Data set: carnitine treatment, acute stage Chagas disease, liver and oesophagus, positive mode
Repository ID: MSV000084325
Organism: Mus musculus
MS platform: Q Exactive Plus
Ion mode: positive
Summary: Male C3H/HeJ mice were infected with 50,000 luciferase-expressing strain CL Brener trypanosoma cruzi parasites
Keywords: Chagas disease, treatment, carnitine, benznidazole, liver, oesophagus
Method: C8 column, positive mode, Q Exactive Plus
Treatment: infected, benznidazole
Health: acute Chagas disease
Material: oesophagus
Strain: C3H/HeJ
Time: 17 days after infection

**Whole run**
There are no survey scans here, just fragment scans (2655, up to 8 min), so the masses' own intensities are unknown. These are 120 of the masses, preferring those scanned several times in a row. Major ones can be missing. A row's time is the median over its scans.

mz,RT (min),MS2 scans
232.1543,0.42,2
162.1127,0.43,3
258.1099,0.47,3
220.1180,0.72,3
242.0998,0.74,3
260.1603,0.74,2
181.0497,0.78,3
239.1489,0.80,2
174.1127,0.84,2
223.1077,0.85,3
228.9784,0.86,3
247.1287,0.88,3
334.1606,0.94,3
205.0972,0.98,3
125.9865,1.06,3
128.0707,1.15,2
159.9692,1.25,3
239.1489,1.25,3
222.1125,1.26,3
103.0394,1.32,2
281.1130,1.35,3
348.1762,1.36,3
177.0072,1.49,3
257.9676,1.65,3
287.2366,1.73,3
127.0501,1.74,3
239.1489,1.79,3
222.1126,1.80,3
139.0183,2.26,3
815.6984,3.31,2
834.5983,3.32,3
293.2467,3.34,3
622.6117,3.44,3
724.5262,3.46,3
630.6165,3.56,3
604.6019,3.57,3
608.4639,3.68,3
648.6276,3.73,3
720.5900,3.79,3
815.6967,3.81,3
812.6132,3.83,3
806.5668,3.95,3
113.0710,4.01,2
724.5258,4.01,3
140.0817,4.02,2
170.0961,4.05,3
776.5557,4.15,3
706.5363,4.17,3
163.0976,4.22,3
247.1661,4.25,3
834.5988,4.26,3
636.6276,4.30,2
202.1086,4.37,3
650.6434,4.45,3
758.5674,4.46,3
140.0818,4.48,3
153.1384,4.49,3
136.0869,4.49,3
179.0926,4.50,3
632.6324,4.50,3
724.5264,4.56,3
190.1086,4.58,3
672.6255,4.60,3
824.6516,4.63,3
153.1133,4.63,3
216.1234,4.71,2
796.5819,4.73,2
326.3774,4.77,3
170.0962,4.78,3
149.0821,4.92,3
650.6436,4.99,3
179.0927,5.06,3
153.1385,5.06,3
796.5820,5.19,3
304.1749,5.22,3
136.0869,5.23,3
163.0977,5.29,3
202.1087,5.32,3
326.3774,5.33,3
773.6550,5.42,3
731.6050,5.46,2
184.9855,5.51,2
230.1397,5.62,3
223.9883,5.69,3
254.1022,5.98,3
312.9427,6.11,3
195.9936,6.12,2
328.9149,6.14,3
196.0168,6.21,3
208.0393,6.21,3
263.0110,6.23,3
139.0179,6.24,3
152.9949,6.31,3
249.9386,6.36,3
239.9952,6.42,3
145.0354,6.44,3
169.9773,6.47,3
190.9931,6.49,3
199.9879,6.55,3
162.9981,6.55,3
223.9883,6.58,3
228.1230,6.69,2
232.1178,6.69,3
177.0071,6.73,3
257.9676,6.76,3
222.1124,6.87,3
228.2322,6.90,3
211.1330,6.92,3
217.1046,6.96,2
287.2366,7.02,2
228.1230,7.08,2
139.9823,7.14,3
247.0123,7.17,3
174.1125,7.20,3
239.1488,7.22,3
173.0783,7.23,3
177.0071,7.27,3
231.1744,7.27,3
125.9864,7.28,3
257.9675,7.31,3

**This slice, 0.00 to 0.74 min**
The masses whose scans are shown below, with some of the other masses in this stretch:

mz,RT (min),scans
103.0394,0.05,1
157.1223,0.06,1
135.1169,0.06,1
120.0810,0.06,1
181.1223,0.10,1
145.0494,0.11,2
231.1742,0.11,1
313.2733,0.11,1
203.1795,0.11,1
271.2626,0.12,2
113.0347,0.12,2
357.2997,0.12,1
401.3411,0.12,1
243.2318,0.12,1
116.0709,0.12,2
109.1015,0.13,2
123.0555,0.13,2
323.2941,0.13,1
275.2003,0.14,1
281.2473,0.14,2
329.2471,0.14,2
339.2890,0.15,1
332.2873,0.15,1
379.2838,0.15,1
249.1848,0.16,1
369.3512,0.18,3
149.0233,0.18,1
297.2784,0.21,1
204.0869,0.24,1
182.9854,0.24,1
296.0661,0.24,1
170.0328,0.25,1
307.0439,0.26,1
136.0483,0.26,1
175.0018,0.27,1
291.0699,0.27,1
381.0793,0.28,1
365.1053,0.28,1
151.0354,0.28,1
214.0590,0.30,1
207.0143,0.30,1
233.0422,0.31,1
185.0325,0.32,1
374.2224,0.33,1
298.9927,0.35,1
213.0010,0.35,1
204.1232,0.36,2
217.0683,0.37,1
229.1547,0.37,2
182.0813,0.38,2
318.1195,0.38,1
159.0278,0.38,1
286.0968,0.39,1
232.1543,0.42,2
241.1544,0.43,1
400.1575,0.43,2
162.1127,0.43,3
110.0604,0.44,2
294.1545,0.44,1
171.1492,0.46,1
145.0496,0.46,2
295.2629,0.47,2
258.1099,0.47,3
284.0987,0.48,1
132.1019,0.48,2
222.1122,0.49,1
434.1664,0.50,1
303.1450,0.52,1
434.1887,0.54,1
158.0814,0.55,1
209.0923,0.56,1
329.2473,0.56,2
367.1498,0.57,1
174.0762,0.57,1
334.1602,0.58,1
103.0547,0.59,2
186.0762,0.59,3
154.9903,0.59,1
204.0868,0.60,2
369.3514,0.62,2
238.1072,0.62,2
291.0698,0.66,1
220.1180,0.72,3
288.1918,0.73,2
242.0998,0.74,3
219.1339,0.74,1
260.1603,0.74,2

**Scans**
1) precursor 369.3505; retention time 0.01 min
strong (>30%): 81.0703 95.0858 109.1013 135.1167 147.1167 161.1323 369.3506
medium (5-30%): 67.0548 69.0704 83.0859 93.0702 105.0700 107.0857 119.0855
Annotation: The ion is C27H45+. Estimated probability 1.00. Class: Steroids and steroid derivatives.
Peak assignments:
  67.0548 C5H7+
  69.0704 C5H9+
  81.0703 C6H9+
  83.0859 C6H11+
  93.0702 C7H9+
  95.0858 C7H11+
  105.0700 C8H9+
  107.0857 C8H11+
  109.1013 C8H13+
  119.0855 C9H11+
  135.1167 C10H15+
  147.1167 C11H15+
  161.1323 C12H17+
  369.3506 C27H45+ (precursor)

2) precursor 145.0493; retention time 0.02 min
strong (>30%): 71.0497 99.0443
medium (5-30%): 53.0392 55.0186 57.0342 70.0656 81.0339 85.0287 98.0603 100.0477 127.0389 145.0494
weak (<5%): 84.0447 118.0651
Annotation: The ion is C6H9O4+. Estimated probability 1.00.
Peak assignments:
  53.0392 C4H5+ (loss of C2H4O4)
  55.0186 C3H3O+ (loss of C3H6O3)
  57.0342 C3H5O+ (loss of C3H4O3)
  71.0497 C4H7O+ (loss of C2H2O3)
  81.0339 C5H5O+ (loss of CH2O2 + H2O)
  85.0287 C4H5O2+ (loss of C2H4O2)
  99.0443 C5H7O2+ (loss of CH2O2)
  127.0389 C6H7O3+ (loss of H2O)
  145.0494 C6H9O4+ (precursor)

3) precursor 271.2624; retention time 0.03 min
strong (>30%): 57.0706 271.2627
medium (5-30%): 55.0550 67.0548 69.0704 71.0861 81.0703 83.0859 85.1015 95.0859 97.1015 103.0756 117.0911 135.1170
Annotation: Likely formula C17H34O2 ([M+H]+, ion C17H35O2+). Estimated probability 0.99.
Ranked candidates for C17H34O2 [M+H]+:
  Methyl hexadecanoate, CCCCCCCCCCCCCCCC(=O)OC 0.21
  something else 0.79
Peak assignments:
  55.0550 C4H7+
  57.0706 C4H9+
  67.0548 C5H7+
  69.0704 C5H9+
  71.0861 C5H11+
  81.0703 C6H9+
  83.0859 C6H11+ (loss of C11H24O2)
  85.1015 C6H13+ (loss of C11H22O2)
  95.0859 C7H11+
  97.1015 C7H13+ (loss of C10H22O2)
  103.0756 C5H11O2+ (loss of C12H24)
  117.0911 C6H13O2+ (loss of C11H22)
  135.1170 C10H15+
  271.2627 C17H35O2+ (precursor)

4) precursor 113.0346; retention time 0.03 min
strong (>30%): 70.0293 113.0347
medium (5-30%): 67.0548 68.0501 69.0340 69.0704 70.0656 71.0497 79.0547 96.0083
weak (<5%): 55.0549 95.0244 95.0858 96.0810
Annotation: Likely Uracil, O=c1cc[nH]c(=O)[nH]1 (C4H4N2O2, [M+H]+). Estimated probability 0.71.
Ranked candidates for C4H4N2O2 [M+H]+:
  Uracil, O=c1cc[nH]c(=O)[nH]1 0.71
  something else 0.29
Peak assignments:
  70.0293 C3H4NO+ (loss of HNCO)
  95.0244 C4H3N2O+ (loss of H2O)
  96.0083 C4H2NO2+ (loss of NH3)
  113.0347 C4H5N2O2+ (precursor)

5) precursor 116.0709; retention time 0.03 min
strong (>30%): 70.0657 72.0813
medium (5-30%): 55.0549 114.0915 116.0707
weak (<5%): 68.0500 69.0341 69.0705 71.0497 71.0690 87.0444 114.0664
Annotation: [M+H]+ of C5H9NO2; best candidate, uncertain: Proline, O=C(O)C1CCCN1. Estimated probability 0.68.
Ranked candidates for C5H9NO2 [M+H]+:
  Proline, O=C(O)C1CCCN1 0.68
  2-imino-3-methylbutanoic acid, CC(C)C(=N)C(=O)O 0.04
  2-(prop-1-enylamino)acetic acid, CC=CNCC(=O)O 0.03
  something else 0.25
Peak assignments:
  55.0549 C4H7+ (loss of CH3NO2)
  70.0657 C4H8N+ (loss of CH2O2)
  72.0813 C4H10N+ (loss of CO2)
  116.0707 C5H10NO2+ (precursor)

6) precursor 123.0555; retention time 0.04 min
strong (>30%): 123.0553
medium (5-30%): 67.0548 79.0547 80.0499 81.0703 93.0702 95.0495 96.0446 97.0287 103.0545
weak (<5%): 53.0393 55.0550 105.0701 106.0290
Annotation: Likely Nicotinamide, NC(=O)c1cccnc1 (C6H6N2O, [M+H]+).

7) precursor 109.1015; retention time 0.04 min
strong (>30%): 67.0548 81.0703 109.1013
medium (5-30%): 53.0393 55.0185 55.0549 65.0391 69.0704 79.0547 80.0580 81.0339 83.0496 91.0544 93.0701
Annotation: The ion is C8H13+. Estimated probability 1.00.
Peak assignments:
  53.0393 C4H5+ (loss of C4H8)
  55.0549 C4H7+ (loss of C4H6)
  65.0391 C5H5+ (loss of C3H8)
  67.0548 C5H7+ (loss of C3H6)
  69.0704 C5H9+ (loss of C3H4)
  79.0547 C6H7+ (loss of C2H6)
  81.0703 C6H9+ (loss of C2H4)
  93.0701 C7H9+ (loss of CH4)
  109.1013 C8H13+ (precursor)

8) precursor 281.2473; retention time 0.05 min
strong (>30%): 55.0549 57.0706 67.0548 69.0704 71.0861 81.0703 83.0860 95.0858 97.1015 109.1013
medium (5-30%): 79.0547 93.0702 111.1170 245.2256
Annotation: The ion is C18H33O2+. Estimated probability 1.00.
Peak assignments:
  55.0549 C4H7+
  57.0706 C4H9+
  67.0548 C5H7+
  69.0704 C5H9+
  71.0861 C5H11+
  79.0547 C6H7+
  81.0703 C6H9+
  83.0860 C6H11+ (loss of C12H22O2)
  93.0702 C7H9+ (loss of C11H24O2)
  95.0858 C7H11+ (loss of C11H22O2)
  97.1015 C7H13+ (loss of C11H20O2)
  109.1013 C8H13+ (loss of C10H20O2)
  111.1170 C8H15+ (loss of C10H18O2)
  245.2256 C18H29+ (loss of 2 H2O)

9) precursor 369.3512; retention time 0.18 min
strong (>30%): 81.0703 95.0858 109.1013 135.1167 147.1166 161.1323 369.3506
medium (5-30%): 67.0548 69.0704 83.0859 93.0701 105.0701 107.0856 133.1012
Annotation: The ion is C27H45+. Estimated probability 1.00.
Peak assignments:
  67.0548 C5H7+
  69.0704 C5H9+
  81.0703 C6H9+
  83.0859 C6H11+
  93.0701 C7H9+
  95.0858 C7H11+
  105.0701 C8H9+
  107.0856 C8H11+
  109.1013 C8H13+
  133.1012 C10H13+
  135.1167 C10H15+
  147.1166 C11H15+
  161.1323 C12H17+
  369.3506 C27H45+ (precursor)

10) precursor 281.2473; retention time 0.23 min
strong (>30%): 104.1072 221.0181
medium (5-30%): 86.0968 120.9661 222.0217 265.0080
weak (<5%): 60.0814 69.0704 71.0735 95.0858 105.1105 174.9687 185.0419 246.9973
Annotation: No annotation.

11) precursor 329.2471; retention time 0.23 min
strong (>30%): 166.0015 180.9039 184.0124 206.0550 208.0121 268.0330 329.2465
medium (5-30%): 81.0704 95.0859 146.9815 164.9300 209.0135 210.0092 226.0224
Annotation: Fragments with one fitting formula: 95.0859 C7H11+, 81.0704 C6H9+.

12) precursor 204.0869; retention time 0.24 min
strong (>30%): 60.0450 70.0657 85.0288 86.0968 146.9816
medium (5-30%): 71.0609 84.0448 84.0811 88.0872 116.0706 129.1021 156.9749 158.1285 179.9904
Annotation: The ion is C8H14NO5+. This scan alone may not settle the call. Estimated probability 0.96.
Ranked candidates for C8H15NO6 [M+H-H2O]+:
  N-Acetyl-glucopyranosylamine, CC(=O)NC1OC(CO)C(O)C(O)C1O 0.09
  N-acetylglucosamine, CC(=O)NC1C(O)OC(CO)C(O)C1O 0.03
  something else 0.88
Peak assignments:
  60.0450 C2H6NO+ (loss of C6H8O4)
  70.0657 C4H8N+ (loss of C4H6O5)
  84.0448 C4H6NO+ (loss of C4H8O4)
  84.0811 C5H10N+ (loss of C3H4O5)
  85.0288 C4H5O2+ (loss of C4H9NO3)
  86.0968 C5H12N+ (loss of C3H2O5)
  116.0706 C5H10NO2+ (loss of C3H4O3)

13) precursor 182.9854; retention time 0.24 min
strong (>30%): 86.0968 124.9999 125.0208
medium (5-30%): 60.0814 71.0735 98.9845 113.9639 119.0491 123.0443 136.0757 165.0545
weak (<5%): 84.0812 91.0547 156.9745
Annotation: Probably not a sample metabolite as such: iron adduct ion, FeC5H7N2O2+. This scan alone may not settle the call. Estimated probability 0.91.

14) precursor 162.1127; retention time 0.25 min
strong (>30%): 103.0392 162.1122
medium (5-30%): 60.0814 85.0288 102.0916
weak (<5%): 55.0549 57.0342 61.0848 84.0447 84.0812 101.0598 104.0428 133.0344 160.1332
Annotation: The ion is C7H16NO3+. Estimated probability 1.00.
Peak assignments:
  57.0342 C3H5O+ (loss of C4H11NO2)
  60.0814 C3H10N+ (loss of C4H6O3)
  84.0447 C4H6NO+
  84.0812 C5H10N+ (loss of C2H6O3)
  85.0288 C4H5O2+
  101.0598 C5H9O2+ (loss of C2H7NO)
  102.0916 C5H12NO+ (loss of C2H4O2)
  103.0392 C4H7O3+ (loss of C3H9N)
  162.1122 C7H16NO3+ (precursor)

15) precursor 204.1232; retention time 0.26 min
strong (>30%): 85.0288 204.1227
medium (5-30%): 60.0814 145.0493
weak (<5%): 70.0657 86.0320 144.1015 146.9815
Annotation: Acetylcarnitine, C9H18NO4, [M]+, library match (level 2). SMILES CC(=O)OC(CC(=O)O)C[N+](C)(C)C Stereochemistry is not determined.
Peak assignments:
  60.0814 C3H10N+ protonated trimethylamine
  85.0288 C4H5O2+ acylcarnitine marker
  144.1015 C7H14NO2+ (loss of C2H4O2)
  145.0493 C6H9O4+ (piece *CC(CC(=O)O)OC(C)=O)
  204.1227 C9H18NO4+ (precursor)

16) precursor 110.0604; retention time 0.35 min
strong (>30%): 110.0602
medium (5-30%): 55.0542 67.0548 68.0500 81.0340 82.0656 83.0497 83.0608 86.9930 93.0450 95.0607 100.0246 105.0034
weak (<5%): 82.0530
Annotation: Best ion formula, uncertain: C6H8NO+.

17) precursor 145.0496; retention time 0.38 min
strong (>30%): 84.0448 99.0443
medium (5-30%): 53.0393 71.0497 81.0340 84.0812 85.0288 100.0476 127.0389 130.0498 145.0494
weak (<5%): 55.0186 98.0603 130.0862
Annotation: Mass differences fit H2O to 127.0389, CH2O2 to 99.0443, C2H2O3 to 71.0497. Fragments with one fitting formula: 99.0443 C5H7O2+, 85.0288 C4H5O2+, 84.0448 C4H6NO+, 81.0340 C5H5O+, 71.0497 C4H7O+, 53.0393 C4H5+. Commonly read as 84.0448 (glutamate or glutamine fragment), though other structures fit.

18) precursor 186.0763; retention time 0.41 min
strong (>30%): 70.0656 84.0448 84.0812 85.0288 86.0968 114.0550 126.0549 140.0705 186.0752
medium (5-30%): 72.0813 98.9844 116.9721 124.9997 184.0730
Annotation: Best ion formula, uncertain: C8H12NO4+. Estimated probability 0.54.
Peak assignments:
  70.0656 C4H8N+ (loss of C4H4O4)
  72.0813 C4H10N+ (loss of C4H2O4)
  84.0448 C4H6NO+ (loss of C4H6O3)
  84.0812 C5H10N+ (loss of C3H2O4)
  85.0288 C4H5O2+ (loss of C4H7NO2)
  86.0968 C5H12N+ (loss of C3O4)
  114.0550 C5H8NO2+ (loss of C3H4O2)
  126.0549 C6H8NO2+ (loss of C2H4O2)
  140.0705 C7H10NO2+ (loss of CH2O2)
  186.0752 C8H12NO4+ (precursor)

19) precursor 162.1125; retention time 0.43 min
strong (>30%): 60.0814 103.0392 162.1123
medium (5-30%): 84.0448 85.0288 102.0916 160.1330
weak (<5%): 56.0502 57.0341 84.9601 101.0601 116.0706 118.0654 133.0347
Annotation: C7H15NO3, [M+H]+: Carnitine or an isomer (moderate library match). C[N+](C)(C)CC(O)CC(=O)[O-].
Peak assignments:
  57.0341 C3H5O+ (loss of C4H11NO2)
  60.0814 C3H10N+ (loss of C4H6O3)
  85.0288 C4H5O2+
  102.0916 C5H12NO+ (loss of C2H4O2)
  103.0392 C4H7O3+ (loss of C3H9N)
  162.1123 C7H16NO3+ (precursor)

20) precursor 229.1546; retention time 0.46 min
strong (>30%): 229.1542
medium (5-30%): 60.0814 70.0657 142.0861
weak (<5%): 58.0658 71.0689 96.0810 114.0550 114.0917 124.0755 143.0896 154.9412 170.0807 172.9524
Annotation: [M]+ of C11H21N2O3; best candidate, uncertain: Tmap, CC(C(=O)N1CCCC1C(=O)[O-])[N+](C)(C)C. Estimated probability 0.69. Class: Carboxylic acids and derivatives.
Ranked candidates for C11H20N2O3 [M]+:
  Tmap, CC(C(=O)N1CCCC1C(=O)[O-])[N+](C)(C)C 0.69
  something else 0.31
Peak assignments:
  58.0658 C3H8N+ (loss of C8H13NO3)
  60.0814 C3H10N+ (loss of C8H11NO3)
  70.0657 C4H8N+ (loss of C7H13NO3)
  96.0810 C6H10N+ (loss of C5H11NO3)
  114.0550 C5H8NO2+ (loss of C6H13NO)
  114.0917 C6H12NO+ (loss of C5H9NO2)
  124.0755 C7H10NO+ (loss of C4H11NO2)
  142.0861 C7H12NO2+ (loss of C4H9NO)
  170.0807 C8H12NO3+ (loss of C3H9N)
  229.1542 C11H21N2O3+ (precursor)

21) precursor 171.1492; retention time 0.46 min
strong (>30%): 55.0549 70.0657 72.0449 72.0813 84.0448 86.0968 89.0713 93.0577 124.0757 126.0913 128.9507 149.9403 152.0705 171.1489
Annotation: Likely formula C9H18N2O ([M+H]+, ion C9H19N2O+). Estimated probability 0.70.
Peak assignments:
  55.0549 C4H7+ (loss of C5H12N2O)
  70.0657 C4H8N+ (loss of C5H11NO)
  72.0449 C3H6NO+ (loss of C6H13N)
  72.0813 C4H10N+ (loss of C5H9NO)
  84.0448 C4H6NO+ (loss of C5H13N)
  86.0968 C5H12N+ (loss of C4H7NO)
  89.0713 C3H9N2O+ (loss of C6H10)
  93.0577 C6H7N+•
  126.0913 C7H12NO+ (loss of C2H7N)
  171.1489 C9H19N2O+ (precursor)

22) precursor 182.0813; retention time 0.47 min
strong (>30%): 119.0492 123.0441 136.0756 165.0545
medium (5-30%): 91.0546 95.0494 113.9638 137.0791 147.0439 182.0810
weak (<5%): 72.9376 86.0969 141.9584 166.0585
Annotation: The ion is C9H12NO3+. Estimated probability 1.00. Class: Carboxylic acids and derivatives.
Peak assignments:
  91.0546 C7H7+ (loss of C2H5NO3)
  95.0494 C6H7O+ (loss of C3H5NO2)
  119.0492 C8H7O+ (loss of CH5NO2)
  123.0441 C7H7O2+ (loss of C2H5NO)
  136.0756 C8H10NO+ (loss of CH2O2)
  147.0439 C9H7O2+ (loss of H2O + NH3)
  165.0545 C9H9O3+ (loss of NH3)
  182.0810 C9H12NO3+ (precursor)

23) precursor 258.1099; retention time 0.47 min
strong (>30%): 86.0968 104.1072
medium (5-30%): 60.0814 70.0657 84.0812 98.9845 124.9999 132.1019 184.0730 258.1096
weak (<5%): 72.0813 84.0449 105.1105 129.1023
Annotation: Tentative: Glycero-3-phosphocholine (C8H20NO6P, [M+H]+), C[N+](C)(C)CCOP(=O)([O-])OCC(O)CO, or a close isomer.
Peak assignments:
  60.0814 C3H10N+ (loss of C5H11O6P)
  86.0968 C5H12N+ (loss of C3H9O6P)
  98.9845 H4O4P+ (loss of C8H17NO2)
  104.1072 C5H14NO+ (loss of C3H7O5P)
  124.9999 C2H6O4P+ (loss of C6H15NO2)
  184.0730 C5H15NO4P+ (loss of C3H6O2)
  258.1096 C8H21NO6P+ (precursor)

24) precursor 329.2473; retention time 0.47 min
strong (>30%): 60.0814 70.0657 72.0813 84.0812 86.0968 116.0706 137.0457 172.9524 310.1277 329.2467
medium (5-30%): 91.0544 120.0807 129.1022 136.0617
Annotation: Fragments with one fitting formula: 120.0807 C8H10N+, 116.0706 C5H10NO2+, 91.0544 C7H7+, 86.0968 C5H12N+, 84.0812 C5H10N+, 72.0813 C4H10N+, 70.0657 C4H8N+, 60.0814 C3H10N+. Commonly read as 120.0807 (phenylalanine immonium), 91.0544 (benzyl or tropylium), 86.0968 (leucine or isoleucine immonium), though other structures fit.

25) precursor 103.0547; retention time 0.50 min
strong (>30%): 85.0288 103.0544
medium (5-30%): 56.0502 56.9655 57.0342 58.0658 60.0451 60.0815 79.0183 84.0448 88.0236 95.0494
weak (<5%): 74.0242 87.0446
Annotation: Best ion formula, uncertain: C8H7+. The call may need more than this one scan. Much of the strong signal is not assigned to this ion.

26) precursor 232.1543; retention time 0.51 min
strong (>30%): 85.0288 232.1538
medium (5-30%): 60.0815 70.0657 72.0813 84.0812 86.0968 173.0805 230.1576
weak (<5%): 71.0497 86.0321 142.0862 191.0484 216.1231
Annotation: CAR 4:0, C11H21NO4, [M+H]+; acylcarnitine by its class-specific fragments. The spectrum gives chain length, not branching or attachment site.
Peak assignments:
  60.0815 C3H10N+ (loss of C8H12O4)
  70.0657 C4H8N+ (loss of C7H14O4)
  72.0813 C4H10N+ (loss of C7H12O4)
  84.0812 C5H10N+ (loss of C6H12O4)
  85.0288 C4H5O2+ (loss of C7H17NO2)
  86.0968 C5H12N+ (loss of C6H10O4)
  173.0805 C8H13O4+ (loss of C3H9N)
  232.1538 C11H22NO4+ (precursor)

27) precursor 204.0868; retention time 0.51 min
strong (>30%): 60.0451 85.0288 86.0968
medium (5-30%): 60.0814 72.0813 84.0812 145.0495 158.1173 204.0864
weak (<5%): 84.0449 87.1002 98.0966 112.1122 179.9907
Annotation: The ion is C8H14NO5+. Estimated probability 0.99.
Peak assignments:
  60.0451 C2H6NO+ (loss of C6H8O4)
  60.0814 C3H10N+ (loss of C5H4O5)
  72.0813 C4H10N+ (loss of C4H4O5)
  84.0449 C4H6NO+ (loss of C4H8O4)
  84.0812 C5H10N+ (loss of C3H4O5)
  85.0288 C4H5O2+ (loss of C4H9NO3)
  86.0968 C5H12N+ (loss of C3H2O5)
  98.0966 C6H12N+ (loss of C2H2O5)
  145.0495 C6H9O4+ (loss of C2H5NO)
  204.0864 C8H14NO5+ (precursor)

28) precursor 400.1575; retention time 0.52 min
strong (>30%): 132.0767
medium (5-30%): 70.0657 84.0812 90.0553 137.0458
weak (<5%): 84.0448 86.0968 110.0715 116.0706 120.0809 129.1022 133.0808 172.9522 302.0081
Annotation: Best ion formula, uncertain: C16H27NNaO9+. Another ion of the same compound would help confirm this.

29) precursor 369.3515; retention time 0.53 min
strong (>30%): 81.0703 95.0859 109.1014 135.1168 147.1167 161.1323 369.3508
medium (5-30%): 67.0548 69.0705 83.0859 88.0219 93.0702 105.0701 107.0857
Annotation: Precursor ion composition C27H45+; no structure assigned.
Peak assignments:
  67.0548 C5H7+
  69.0705 C5H9+
  81.0703 C6H9+
  83.0859 C6H11+
  93.0702 C7H9+
  95.0859 C7H11+
  105.0701 C8H9+
  107.0857 C8H11+
  109.1014 C8H13+
  135.1168 C10H15+
  147.1167 C11H15+
  161.1323 C12H17+
  369.3508 C27H45+ (precursor)

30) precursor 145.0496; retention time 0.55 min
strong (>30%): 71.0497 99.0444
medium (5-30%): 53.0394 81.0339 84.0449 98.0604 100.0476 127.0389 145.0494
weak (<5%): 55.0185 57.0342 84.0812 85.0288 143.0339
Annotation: The ion is C6H9O4+. Estimated probability 1.00.
Peak assignments:
  53.0394 C4H5+ (loss of C2H4O4)
  57.0342 C3H5O+ (loss of C3H4O3)
  71.0497 C4H7O+ (loss of C2H2O3)
  81.0339 C5H5O+ (loss of CH2O2 + H2O)
  85.0288 C4H5O2+ (loss of C2H4O2)
  99.0444 C5H7O2+ (loss of CH2O2)
  127.0389 C6H7O3+ (loss of H2O)
  145.0494 C6H9O4+ (precursor)

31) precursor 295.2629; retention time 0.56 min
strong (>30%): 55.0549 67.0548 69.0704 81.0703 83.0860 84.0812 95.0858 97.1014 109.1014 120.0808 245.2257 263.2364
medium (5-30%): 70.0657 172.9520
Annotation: Mass differences fit CH4O to 263.2364. Fragments with one fitting formula: 109.1014 C8H13+, 97.1014 C7H13+, 95.0858 C7H11+, 84.0812 C5H10N+, 83.0860 C6H11+, 81.0703 C6H9+, 70.0657 C4H8N+, 69.0704 C5H9+, 67.0548 C5H7+, 55.0549 C4H7+. Commonly read as 84.0812 (lysine or pipecolate immonium), 70.0657 (proline immonium), though other structures fit.

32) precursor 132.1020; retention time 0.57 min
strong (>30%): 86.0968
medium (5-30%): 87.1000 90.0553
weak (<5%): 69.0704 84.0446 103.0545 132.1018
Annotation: The ion is C6H14NO2+. Possibly formed in the source. Estimated probability 1.00.
Peak assignments:
  86.0968 C5H12N+ (loss of CH2O2)
  90.0553 C3H8NO2+ (loss of C3H6)
  132.1018 C6H14NO2+ (precursor)

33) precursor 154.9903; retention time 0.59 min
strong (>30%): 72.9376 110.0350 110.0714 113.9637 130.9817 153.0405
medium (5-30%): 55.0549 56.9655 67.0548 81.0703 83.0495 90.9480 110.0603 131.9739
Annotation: Probably not a sample metabolite as such: iron adduct ion, FeC4H7N2O+. Estimated probability 0.94.

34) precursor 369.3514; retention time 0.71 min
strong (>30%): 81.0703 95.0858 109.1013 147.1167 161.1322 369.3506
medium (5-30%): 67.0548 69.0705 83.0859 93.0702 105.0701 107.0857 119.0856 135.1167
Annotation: Level 4: C27H45+.
Peak assignments:
  67.0548 C5H7+
  69.0705 C5H9+
  81.0703 C6H9+
  83.0859 C6H11+
  93.0702 C7H9+
  95.0858 C7H11+
  105.0701 C8H9+
  107.0857 C8H11+
  109.1013 C8H13+
  119.0856 C9H11+
  135.1167 C10H15+
  147.1167 C11H15+
  161.1322 C12H17+
  369.3506 C27H45+ (precursor)

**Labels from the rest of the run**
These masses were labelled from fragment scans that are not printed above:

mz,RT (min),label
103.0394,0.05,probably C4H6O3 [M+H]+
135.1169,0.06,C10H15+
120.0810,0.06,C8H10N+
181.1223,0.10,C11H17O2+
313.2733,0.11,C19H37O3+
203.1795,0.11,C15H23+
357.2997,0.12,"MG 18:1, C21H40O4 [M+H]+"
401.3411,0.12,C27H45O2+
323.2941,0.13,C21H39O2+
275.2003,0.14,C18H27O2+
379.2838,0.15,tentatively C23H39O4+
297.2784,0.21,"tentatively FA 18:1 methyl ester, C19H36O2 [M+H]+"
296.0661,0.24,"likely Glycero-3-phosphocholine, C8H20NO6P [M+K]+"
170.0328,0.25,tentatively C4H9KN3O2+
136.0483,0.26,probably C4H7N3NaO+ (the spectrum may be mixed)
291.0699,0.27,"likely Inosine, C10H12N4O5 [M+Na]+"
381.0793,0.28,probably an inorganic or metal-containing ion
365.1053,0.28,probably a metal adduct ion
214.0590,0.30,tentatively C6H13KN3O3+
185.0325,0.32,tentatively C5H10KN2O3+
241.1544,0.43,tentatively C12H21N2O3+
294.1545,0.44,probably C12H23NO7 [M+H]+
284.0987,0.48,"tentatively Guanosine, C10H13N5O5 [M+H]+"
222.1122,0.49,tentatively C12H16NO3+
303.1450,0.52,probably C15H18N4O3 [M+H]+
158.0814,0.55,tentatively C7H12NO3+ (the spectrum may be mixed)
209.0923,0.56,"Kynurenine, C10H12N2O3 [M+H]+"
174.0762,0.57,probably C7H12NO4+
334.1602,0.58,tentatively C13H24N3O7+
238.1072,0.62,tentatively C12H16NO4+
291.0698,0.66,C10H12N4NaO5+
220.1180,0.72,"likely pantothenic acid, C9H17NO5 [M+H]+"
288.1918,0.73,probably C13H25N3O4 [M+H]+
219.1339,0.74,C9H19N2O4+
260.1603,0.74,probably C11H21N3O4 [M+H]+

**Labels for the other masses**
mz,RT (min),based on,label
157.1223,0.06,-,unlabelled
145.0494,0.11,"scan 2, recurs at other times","C6H9O4+ (perhaps background, or a peak's tail)"
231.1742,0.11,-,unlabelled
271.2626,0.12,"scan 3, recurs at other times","probably C17H34O2 [M+H]+ (perhaps background, or a peak's tail)"
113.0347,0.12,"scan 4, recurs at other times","likely Uracil, C4H4N2O2 [M+H]+ (perhaps background, or a peak's tail)"
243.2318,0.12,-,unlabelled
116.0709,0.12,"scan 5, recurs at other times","tentatively Proline, C5H9NO2 [M+H]+ (perhaps background, or a peak's tail)"
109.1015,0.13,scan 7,C8H13+
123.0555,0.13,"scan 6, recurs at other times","likely Nicotinamide, C6H6N2O [M+H]+ (perhaps background, or a peak's tail)"
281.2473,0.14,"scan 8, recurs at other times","C18H33O2+ (perhaps background, or a peak's tail)"
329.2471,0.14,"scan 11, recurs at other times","unlabelled (perhaps background, or a peak's tail)"
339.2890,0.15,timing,probably [M+H-H2O]+ of the molecule that gives 357.2997 (MG 18:1)
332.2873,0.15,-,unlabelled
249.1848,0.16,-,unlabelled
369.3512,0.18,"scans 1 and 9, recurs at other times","C27H45+ (perhaps background, or a peak's tail)"
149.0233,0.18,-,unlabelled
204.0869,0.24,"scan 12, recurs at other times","probably C8H14NO5+ (perhaps background, or a peak's tail)"
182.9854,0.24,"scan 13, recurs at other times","probably an iron adduct ion (perhaps background, or a peak's tail)"
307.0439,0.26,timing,probably [M+K]+ of the molecule that gives 291.0699 (likely Inosine)
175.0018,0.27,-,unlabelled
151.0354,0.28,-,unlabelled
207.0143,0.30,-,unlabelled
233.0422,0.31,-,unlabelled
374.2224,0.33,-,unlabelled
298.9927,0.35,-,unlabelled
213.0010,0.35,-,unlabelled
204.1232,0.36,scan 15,"putatively Acetylcarnitine, C9H18NO4 [M]+"
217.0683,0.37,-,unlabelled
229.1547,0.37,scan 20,"tentatively Tmap, C11H21N2O3 [M]+"
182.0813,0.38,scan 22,C9H12NO3+
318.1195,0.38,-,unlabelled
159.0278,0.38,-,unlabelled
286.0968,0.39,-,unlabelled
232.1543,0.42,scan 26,"CAR 4:0, C11H21NO4 [M+H]+"
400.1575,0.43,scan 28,tentatively C16H27NNaO9+
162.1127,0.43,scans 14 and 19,"tentatively Carnitine or an isomer, C7H15NO3 [M+H]+"
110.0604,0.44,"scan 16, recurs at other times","tentatively C6H8NO+ (perhaps background, or a peak's tail)"
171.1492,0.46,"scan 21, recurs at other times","probably C9H18N2O [M+H]+ (perhaps background, or a peak's tail)"
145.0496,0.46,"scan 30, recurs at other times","C6H9O4+ (perhaps background, or a peak's tail)"
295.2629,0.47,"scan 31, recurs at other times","unlabelled (perhaps background, or a peak's tail)"
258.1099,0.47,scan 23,"tentatively Glycero-3-phosphocholine or an isomer, C8H20NO6P [M+H]+"
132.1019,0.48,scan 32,C6H14NO2+
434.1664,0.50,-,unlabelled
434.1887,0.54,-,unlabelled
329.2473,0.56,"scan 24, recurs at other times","unlabelled (perhaps background, or a peak's tail)"
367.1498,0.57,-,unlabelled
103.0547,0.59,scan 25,tentatively C8H7+ (the spectrum may be mixed)
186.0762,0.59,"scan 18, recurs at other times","tentatively C8H12NO4+ (perhaps background, or a peak's tail)"
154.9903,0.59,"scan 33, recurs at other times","probably an iron adduct ion (perhaps background, or a peak's tail)"
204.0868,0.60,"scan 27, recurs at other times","C8H14NO5+ (perhaps background, or a peak's tail)"
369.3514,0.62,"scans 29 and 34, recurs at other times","C27H45+ (perhaps background, or a peak's tail)"
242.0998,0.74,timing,probably [M+Na]+ of the molecule that gives 220.1180 (likely pantothenic acid)

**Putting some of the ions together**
- At 0.12 min, 2 masses probably come from one molecule, MG 18:1 (C21H40O4): 357.2997 [M+H]+ and 339.2890 [M+H-H2O]+.
- At 0.27 min, 2 masses probably come from one molecule, likely Inosine (C10H12N4O5): 291.0699 [M+Na]+ and 307.0439 [M+K]+.
- At 0.72 min, 2 masses probably come from one molecule, likely pantothenic acid (C9H17NO5): 220.1180 [M+H]+ and 242.0998 [M+Na]+.